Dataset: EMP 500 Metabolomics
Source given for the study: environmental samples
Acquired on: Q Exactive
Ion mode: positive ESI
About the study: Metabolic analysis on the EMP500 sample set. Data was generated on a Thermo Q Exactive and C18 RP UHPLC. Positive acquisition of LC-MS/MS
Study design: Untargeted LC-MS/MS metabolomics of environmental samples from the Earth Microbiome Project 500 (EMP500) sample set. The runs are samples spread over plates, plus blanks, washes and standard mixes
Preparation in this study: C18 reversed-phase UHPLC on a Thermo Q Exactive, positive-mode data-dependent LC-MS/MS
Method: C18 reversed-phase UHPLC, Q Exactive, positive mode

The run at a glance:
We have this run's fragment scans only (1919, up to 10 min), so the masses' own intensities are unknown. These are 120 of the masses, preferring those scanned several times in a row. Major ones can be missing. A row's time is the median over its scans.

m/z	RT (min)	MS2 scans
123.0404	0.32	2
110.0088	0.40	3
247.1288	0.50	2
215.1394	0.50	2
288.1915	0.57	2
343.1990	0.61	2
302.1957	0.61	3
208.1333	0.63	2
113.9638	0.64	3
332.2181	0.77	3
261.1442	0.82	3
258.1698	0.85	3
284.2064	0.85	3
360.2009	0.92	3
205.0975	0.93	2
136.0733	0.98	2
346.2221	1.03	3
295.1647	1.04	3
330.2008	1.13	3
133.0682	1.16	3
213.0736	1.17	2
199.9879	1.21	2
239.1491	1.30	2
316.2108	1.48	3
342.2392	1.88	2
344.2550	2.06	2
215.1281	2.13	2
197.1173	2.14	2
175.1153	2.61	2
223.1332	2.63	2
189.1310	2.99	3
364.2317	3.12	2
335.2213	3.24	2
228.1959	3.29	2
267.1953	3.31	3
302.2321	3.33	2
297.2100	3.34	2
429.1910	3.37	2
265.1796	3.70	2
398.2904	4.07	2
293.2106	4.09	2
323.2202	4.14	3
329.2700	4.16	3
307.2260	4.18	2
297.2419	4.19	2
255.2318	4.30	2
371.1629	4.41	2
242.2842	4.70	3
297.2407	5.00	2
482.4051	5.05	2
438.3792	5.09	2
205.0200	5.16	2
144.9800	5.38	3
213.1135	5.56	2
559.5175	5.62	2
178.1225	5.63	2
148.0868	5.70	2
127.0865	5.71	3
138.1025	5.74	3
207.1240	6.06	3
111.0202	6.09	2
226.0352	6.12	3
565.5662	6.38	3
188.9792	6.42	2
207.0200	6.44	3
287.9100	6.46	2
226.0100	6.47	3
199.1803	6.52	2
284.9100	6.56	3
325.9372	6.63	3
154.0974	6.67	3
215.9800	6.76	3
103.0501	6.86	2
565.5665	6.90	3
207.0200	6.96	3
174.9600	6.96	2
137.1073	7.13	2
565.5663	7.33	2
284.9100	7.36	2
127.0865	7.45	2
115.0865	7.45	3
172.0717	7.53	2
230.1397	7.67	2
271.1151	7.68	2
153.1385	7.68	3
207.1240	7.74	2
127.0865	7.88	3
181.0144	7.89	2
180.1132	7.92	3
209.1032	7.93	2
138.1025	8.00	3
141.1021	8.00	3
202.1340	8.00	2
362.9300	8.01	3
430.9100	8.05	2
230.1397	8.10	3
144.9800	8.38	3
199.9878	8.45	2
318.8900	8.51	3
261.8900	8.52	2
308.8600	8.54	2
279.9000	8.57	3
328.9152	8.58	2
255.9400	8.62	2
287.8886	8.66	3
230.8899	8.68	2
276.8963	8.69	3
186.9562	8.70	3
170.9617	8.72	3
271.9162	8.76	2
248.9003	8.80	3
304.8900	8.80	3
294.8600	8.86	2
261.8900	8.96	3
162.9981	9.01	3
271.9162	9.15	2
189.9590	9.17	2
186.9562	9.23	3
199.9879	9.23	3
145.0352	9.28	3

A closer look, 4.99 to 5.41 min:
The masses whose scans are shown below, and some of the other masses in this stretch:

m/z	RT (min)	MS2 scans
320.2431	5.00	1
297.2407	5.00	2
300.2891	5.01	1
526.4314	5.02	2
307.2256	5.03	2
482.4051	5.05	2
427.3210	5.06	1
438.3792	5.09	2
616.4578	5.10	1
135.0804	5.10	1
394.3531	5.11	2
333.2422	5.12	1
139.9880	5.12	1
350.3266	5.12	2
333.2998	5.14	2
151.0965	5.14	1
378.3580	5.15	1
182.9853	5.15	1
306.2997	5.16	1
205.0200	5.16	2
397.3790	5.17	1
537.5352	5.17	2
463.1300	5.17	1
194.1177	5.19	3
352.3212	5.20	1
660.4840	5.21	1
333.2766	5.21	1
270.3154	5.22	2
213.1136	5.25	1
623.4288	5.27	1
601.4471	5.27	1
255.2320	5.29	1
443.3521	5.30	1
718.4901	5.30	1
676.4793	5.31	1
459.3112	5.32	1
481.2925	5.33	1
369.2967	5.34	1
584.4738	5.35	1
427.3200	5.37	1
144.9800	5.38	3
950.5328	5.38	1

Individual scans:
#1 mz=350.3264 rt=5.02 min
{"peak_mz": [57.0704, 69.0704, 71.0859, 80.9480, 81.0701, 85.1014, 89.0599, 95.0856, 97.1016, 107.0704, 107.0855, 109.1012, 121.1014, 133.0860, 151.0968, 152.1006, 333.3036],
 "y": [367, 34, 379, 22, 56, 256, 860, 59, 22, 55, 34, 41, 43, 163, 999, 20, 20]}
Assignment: [M+NH4]+ of C19H40O4; a weak lead is 2-[2-(2-tridecoxyethoxy)ethoxy]ethanol, CCCCCCCCCCCCCOCCOCCOCCO or something close to it. Likely class: Organooxygen compounds.
Peaks: m/z 151.0968 C6H15O4+; m/z 121.1014 C9H13+; m/z 109.1012 C8H13+; m/z 107.0704 C4H11O3+; m/z 95.0856 C7H11+; m/z 85.1014 C6H13+; m/z 81.0701 C6H9+; m/z 71.0859 C5H11+; m/z 57.0704 C4H9+

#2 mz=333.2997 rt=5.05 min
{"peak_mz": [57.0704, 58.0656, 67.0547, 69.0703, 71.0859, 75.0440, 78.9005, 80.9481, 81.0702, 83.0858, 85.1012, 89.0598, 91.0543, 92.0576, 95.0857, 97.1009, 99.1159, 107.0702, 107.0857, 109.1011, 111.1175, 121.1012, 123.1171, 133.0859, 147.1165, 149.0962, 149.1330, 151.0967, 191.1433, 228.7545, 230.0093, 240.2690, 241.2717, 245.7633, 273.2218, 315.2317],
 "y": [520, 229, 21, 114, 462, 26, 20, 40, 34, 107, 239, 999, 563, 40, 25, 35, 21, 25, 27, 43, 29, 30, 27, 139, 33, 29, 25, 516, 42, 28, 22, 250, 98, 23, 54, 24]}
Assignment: Comes out with scan 1, and together they fit one molecule, C19H40O4, as [M+NH4]+ there and [M+H]+ here. [M+H]+ of C19H40O4; a weak lead is 2-[2-(2-tridecoxyethoxy)ethoxy]ethanol, CCCCCCCCCCCCCOCCOCCOCCO or something close to it. Likely class: Organooxygen compounds.
Peaks: m/z 151.0967 C6H15O4+; m/z 109.1011 C8H13+; m/z 91.0543 C7H7+; m/z 85.1012 C6H13+; m/z 83.0858 C6H11+; m/z 71.0859 C5H11+; m/z 69.0703 C5H9+; m/z 57.0704 C4H9+

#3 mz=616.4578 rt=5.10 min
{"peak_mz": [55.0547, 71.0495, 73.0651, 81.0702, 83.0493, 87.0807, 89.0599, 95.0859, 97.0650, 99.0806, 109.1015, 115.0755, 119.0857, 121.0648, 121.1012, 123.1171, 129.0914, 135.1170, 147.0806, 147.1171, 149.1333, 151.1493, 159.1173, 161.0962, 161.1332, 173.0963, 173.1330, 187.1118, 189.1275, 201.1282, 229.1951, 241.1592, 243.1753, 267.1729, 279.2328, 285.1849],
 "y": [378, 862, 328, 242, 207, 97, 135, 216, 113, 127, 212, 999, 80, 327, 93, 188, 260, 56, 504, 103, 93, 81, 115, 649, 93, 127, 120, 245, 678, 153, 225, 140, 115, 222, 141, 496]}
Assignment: Likely formula C37H58O6 ([M+NH4]+, ion C37H62NO6+).
Peaks: m/z 285.1849 C19H25O2+; m/z 279.2328 C18H31O2+; m/z 267.1729 C19H23O+; m/z 243.1753 C17H23O+; m/z 241.1592 C17H21O+; m/z 229.1951 C17H25+; m/z 201.1282 C14H17O+; m/z 189.1275 C13H17O+; m/z 187.1118 C13H15O+; m/z 173.1330 C13H17+; m/z 173.0963 C12H13O+; m/z 161.1332 C12H17+; m/z 161.0962 C11H13O+; m/z 159.1173 C12H15+; m/z 151.1493 C11H19+; m/z 149.1333 C11H17+; m/z 147.1171 C11H15+; m/z 147.0806 C10H11O+; m/z 135.1170 C10H15+; m/z 129.0914 C7H13O2+; m/z 123.1171 C9H15+; m/z 121.1012 C9H13+; m/z 121.0648 C8H9O+; m/z 119.0857 C9H11+; m/z 115.0755 C6H11O2+; m/z 109.1015 C8H13+; m/z 99.0806 C6H11O+; m/z 97.0650 C6H9O+; m/z 95.0859 C7H11+; m/z 87.0807 C5H11O+; m/z 83.0493 C5H7O+; m/z 81.0702 C6H9+; m/z 73.0651 C4H9O+; m/z 71.0495 C4H7O+; m/z 55.0547 C4H7+

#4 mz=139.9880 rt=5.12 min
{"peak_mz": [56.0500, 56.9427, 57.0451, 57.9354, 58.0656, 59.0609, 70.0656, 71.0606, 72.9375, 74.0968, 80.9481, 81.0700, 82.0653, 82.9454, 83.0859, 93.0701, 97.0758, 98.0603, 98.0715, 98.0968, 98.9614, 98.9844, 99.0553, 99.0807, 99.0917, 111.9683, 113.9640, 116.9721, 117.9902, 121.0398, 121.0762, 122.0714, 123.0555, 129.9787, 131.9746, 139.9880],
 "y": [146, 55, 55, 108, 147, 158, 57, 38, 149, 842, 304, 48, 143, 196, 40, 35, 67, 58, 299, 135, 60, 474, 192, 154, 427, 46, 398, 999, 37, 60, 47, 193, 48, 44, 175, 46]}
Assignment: Likely inorganic or metal-containing ion. A better scan would help confirm this.

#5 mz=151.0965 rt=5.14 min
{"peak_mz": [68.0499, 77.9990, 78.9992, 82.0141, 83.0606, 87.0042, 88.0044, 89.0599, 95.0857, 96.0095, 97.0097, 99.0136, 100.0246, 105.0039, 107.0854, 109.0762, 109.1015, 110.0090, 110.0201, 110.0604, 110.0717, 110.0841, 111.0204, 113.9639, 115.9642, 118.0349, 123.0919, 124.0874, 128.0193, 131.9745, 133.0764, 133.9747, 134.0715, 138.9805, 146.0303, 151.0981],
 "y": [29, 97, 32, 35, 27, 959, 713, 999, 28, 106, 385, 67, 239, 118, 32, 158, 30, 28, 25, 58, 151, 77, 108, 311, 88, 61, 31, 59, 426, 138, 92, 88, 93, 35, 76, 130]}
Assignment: [M+H]+ of C6H14O4, probably Triethylene glycol, OCCOCCOCCO. Some main peaks are unassigned, so the spectrum may be mixed.

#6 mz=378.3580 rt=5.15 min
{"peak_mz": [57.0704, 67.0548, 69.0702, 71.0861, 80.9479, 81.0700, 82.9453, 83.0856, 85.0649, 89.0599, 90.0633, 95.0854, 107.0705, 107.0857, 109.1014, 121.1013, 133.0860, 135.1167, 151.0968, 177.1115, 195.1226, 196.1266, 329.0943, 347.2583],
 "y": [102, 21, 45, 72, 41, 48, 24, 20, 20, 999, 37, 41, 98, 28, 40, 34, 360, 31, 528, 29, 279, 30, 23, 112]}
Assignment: Best ion formula, uncertain: C21H48NO4+.
Peaks: m/z 151.0968 C6H15O4+; m/z 107.0705 C4H11O3+; m/z 95.0854 C7H11+; m/z 81.0700 C6H9+; m/z 71.0861 C5H11+; m/z 69.0702 C5H9+; m/z 57.0704 C4H9+
Chance of each structure for C21H44O4 [M+NH4]+: 0.47 2-[2-(2-pentadecoxyethoxy)ethoxy]ethanol, CCCCCCCCCCCCCCCOCCOCCOCCO; 0.53 none of these

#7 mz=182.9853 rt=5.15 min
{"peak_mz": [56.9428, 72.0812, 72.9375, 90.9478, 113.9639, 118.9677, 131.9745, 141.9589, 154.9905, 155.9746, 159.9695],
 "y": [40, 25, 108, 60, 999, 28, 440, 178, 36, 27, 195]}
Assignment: Likely inorganic or metal-containing ion.

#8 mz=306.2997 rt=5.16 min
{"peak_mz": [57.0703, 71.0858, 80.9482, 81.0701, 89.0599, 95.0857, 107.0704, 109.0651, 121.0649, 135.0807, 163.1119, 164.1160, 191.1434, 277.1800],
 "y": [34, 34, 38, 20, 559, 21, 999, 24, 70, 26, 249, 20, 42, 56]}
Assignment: Likely formula C17H36O3 ([M+NH4]+, ion C17H40NO3+).
Peaks: m/z 107.0704 C4H11O3+
Chance of each structure for C17H36O3 [M+NH4]+: 0.39 2-(2-tridecoxyethoxy)ethanol, CCCCCCCCCCCCCOCCOCCO; 0.61 none of these

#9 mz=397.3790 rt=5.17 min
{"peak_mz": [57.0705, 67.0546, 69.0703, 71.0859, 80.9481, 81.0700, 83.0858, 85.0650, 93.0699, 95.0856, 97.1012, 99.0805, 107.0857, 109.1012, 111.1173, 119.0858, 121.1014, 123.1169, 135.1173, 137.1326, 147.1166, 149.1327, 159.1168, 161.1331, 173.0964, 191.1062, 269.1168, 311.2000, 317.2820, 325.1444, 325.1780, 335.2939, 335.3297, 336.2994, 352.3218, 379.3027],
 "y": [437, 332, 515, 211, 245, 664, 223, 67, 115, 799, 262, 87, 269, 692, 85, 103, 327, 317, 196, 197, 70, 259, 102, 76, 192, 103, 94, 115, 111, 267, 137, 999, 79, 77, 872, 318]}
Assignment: Tentative formulas, best first: C24H49N2O2+ 0.11. Mass differences fit C2H7N to 352.3218. Fragments with one fitting formula: 161.1331 C12H17+, 159.1168 C12H15+, 149.1327 C11H17+, 147.1166 C11H15+, 137.1326 C10H17+, 135.1173 C10H15+, 123.1169 C9H15+, 121.1014 C9H13+, 119.0858 C9H11+, 111.1173 C8H15+, 109.1012 C8H13+, 107.0857 C8H11+, 97.1012 C7H13+, 95.0856 C7H11+, 93.0699 C7H9+, 83.0858 C6H11+, 81.0700 C6H9+, 71.0859 C5H11+, 69.0703 C5H9+, 67.0546 C5H7+, 57.0705 C4H9+.

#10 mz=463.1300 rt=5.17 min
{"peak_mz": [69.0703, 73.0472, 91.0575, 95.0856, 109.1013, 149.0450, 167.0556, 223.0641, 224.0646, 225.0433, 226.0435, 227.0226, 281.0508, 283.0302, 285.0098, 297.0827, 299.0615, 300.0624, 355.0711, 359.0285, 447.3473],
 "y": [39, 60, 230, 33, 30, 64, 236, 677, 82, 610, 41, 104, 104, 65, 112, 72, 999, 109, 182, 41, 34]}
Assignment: [M+H-2H2O]+ of C23H25F3N2O5S; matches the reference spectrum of CC1CN(c2ccc(OC(F)(F)F)cc2)CC(C)N1S(=O)(=O)c1cccc2c1CC(C(=O)O)C2.
Peaks: m/z 359.0285 C17H9F2N2O3S+; m/z 91.0575 C4H11S+

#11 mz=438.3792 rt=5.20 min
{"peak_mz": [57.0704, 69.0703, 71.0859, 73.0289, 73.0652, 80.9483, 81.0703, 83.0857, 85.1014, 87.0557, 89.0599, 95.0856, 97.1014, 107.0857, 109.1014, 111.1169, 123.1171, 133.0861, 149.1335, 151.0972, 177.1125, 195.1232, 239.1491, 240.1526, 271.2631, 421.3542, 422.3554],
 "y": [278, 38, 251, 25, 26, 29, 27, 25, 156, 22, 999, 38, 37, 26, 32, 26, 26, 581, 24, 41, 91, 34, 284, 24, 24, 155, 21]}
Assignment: Likely formula C23H48O6 ([M+NH4]+, ion C23H52NO6+). Likely class: Organooxygen compounds.
Peaks: m/z 421.3542 C23H49O6+; m/z 239.1491 C10H23O6+; m/z 151.0972 C6H15O4+; m/z 85.1014 C6H13+; m/z 71.0859 C5H11+; m/z 57.0704 C4H9+

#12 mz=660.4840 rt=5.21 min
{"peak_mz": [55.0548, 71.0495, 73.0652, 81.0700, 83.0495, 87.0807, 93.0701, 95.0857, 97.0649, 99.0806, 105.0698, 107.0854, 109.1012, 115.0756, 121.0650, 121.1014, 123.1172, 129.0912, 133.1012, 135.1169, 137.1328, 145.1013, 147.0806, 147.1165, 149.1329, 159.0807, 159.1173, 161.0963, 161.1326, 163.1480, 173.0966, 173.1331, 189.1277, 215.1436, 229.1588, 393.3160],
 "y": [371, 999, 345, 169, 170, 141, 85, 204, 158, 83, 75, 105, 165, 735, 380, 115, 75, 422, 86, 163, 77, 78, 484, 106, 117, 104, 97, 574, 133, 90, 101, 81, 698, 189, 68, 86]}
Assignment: Tentative formulas, best first: C39H66NO7+ 0.52. If C39H66NO7+: fragment formulas: 393.3160 C28H41O+, 229.1588 C16H21O+, 215.1436 C15H19O+, 189.1277 C13H17O+, 173.1331 C13H17+, 173.0966 C12H13O+, 163.1480 C12H19+, 161.1326 C12H17+, 161.0963 C11H13O+, 159.1173 C12H15+, 159.0807 C11H11O+, 149.1329 C11H17+, 147.1165 C11H15+, 147.0806 C10H11O+, 145.1013 C11H13+, 137.1328 C10H17+, 135.1169 C10H15+, 133.1012 C10H13+, 129.0912 C7H13O2+, 123.1172 C9H15+, 121.1014 C9H13+, 121.0650 C8H9O+, 115.0756 C6H11O2+, 109.1012 C8H13+, 107.0854 C8H11+, 105.0698 C8H9+, 99.0806 C6H11O+, 97.0649 C6H9O+, 95.0857 C7H11+, 93.0701 C7H9+, 87.0807 C5H11O+, 83.0495 C5H7O+, 81.0700 C6H9+, 73.0652 C4H9O+, 71.0495 C4H7O+, 55.0548 C4H7+.

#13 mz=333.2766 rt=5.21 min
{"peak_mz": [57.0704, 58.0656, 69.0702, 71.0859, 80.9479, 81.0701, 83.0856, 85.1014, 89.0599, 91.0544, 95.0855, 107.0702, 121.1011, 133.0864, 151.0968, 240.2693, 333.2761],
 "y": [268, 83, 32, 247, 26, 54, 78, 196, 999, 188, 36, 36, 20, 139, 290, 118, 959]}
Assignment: Likely formula C20H38O2 ([M+Na]+, ion C20H38NaO2+). Another ion of the same compound would help confirm this.
Peaks: m/z 333.2761 C20H38NaO2+ (precursor); m/z 91.0544 C7H7+; m/z 85.1014 C6H13+; m/z 83.0856 C6H11+; m/z 81.0701 C6H9+; m/z 71.0859 C5H11+; m/z 57.0704 C4H9+

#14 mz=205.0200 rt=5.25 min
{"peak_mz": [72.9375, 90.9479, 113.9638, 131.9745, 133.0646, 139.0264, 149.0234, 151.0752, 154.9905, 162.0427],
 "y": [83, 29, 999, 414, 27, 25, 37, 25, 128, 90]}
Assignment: Likely inorganic or metal-containing ion.

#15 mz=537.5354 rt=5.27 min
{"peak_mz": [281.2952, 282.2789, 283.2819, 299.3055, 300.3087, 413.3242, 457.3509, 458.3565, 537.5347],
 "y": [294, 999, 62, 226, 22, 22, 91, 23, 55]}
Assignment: [M+H]+ of C34H68N2O2; a weak lead is N-[2-(hexadecanoylamino)ethyl]hexadecanamide, CCCCCCCCCCCCCCCC(=O)NCCNC(=O)CCCCCCCCCCCCCCC or something close to it. Likely class: Fatty Acyls.
Peaks: m/z 537.5347 C34H69N2O2+ (precursor); m/z 299.3055 C18H39N2O+; m/z 282.2789 C18H36NO+; m/z 281.2952 C18H37N2+

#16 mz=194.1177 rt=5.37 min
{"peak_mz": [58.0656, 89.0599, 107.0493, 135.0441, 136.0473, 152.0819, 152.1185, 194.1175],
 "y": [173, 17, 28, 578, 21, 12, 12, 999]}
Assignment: Likely formula C11H16NO2 ([M]+, ion C11H16NO2+).
Peaks: m/z 194.1175 C11H16NO2+ (precursor); m/z 135.0441 C8H7O2+; m/z 107.0493 C7H7O+; m/z 58.0656 C3H8N+
Chance of each structure for C11H16NO2 [M]+: 0.57 (4-carboxyphenyl)methyl-trimethylazanium, C[N+](C)(C)Cc1ccc(C(=O)O)cc1; 0.06 (3-carboxyphenyl)methyl-trimethylazanium, C[N+](C)(C)Cc1cccc(C(=O)O)c1; 0.37 none of these

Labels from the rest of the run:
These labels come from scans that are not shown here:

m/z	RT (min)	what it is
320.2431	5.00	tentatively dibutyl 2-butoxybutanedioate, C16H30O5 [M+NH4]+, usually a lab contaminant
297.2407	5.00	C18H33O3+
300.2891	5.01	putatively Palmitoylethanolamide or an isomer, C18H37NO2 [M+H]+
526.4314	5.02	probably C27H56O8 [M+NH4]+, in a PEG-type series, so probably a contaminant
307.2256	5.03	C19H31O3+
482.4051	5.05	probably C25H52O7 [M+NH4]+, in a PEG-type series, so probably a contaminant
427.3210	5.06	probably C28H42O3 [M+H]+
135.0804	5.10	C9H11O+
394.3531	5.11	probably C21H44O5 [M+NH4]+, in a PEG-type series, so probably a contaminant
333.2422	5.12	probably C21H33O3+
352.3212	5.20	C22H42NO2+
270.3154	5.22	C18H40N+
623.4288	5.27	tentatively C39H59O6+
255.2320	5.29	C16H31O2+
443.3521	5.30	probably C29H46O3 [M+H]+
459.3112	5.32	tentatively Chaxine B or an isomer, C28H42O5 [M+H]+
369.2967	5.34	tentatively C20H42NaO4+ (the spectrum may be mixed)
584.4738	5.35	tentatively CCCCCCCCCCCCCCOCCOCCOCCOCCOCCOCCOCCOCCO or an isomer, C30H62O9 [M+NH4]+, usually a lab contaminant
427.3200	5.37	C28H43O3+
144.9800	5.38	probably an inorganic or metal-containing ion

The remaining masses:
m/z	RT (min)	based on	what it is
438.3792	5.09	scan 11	probably C23H48O6 [M+NH4]+, in a PEG-type series, so probably a contaminant
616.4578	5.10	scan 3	probably C37H58O6 [M+NH4]+
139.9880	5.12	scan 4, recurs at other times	probably an inorganic or metal-containing ion (perhaps background, or a peak's tail)
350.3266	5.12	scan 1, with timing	probably [M+NH4]+ of the molecule that gives 333.2998 (tentatively 2-[2-(2-tridecoxyethoxy)ethoxy]ethanol or an isomer), usually a lab contaminant
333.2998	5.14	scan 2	tentatively 2-[2-(2-tridecoxyethoxy)ethoxy]ethanol or an isomer, C19H40O4 [M+H]+, usually a lab contaminant
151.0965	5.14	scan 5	likely Triethylene glycol, C6H14O4 [M+H]+ (the spectrum may be mixed), usually a lab contaminant
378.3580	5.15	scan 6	tentatively C21H48NO4+
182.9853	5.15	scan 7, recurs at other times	probably an inorganic or metal-containing ion (perhaps background, or a peak's tail)
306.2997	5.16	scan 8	probably C17H36O3 [M+NH4]+, in a PEG-type series, so probably a contaminant
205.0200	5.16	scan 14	probably an inorganic or metal-containing ion
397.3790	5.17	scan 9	unknown
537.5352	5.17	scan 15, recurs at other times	tentatively N-[2-(hexadecanoylamino)ethyl]hexadecanamide or an isomer, C34H68N2O2 [M+H]+, usually a lab contaminant (perhaps background, or a peak's tail)
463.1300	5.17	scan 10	putatively CC1CN(c2ccc(OC(F)(F)F)cc2)CC(C)N1S(=O)(=O)c1cccc2c1CC(C(=O)O)C2, C23H25F3N2O5S [M+H-2H2O]+
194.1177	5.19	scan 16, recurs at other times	probably C11H16NO2 [M]+ (perhaps background, or a peak's tail)
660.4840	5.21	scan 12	unknown
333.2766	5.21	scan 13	probably C20H38O2 [M+Na]+
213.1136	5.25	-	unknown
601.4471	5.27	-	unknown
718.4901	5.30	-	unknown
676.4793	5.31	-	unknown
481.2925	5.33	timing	probably [M+Na]+ of the molecule that gives 459.3112 (tentatively Chaxine B or an isomer)
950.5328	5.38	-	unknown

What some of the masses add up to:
- At 5.14 min, 2 masses probably come from one molecule, tentatively 2-[2-(2-tridecoxyethoxy)ethoxy]ethanol or an isomer (C19H40O4), usually a lab contaminant: 333.2998 [M+H]+ and 350.3266 [M+NH4]+.
- At 5.32 min, 2 masses probably come from one molecule, tentatively Chaxine B or an isomer (C28H42O5): 459.3112 [M+H]+ and 481.2925 [M+Na]+.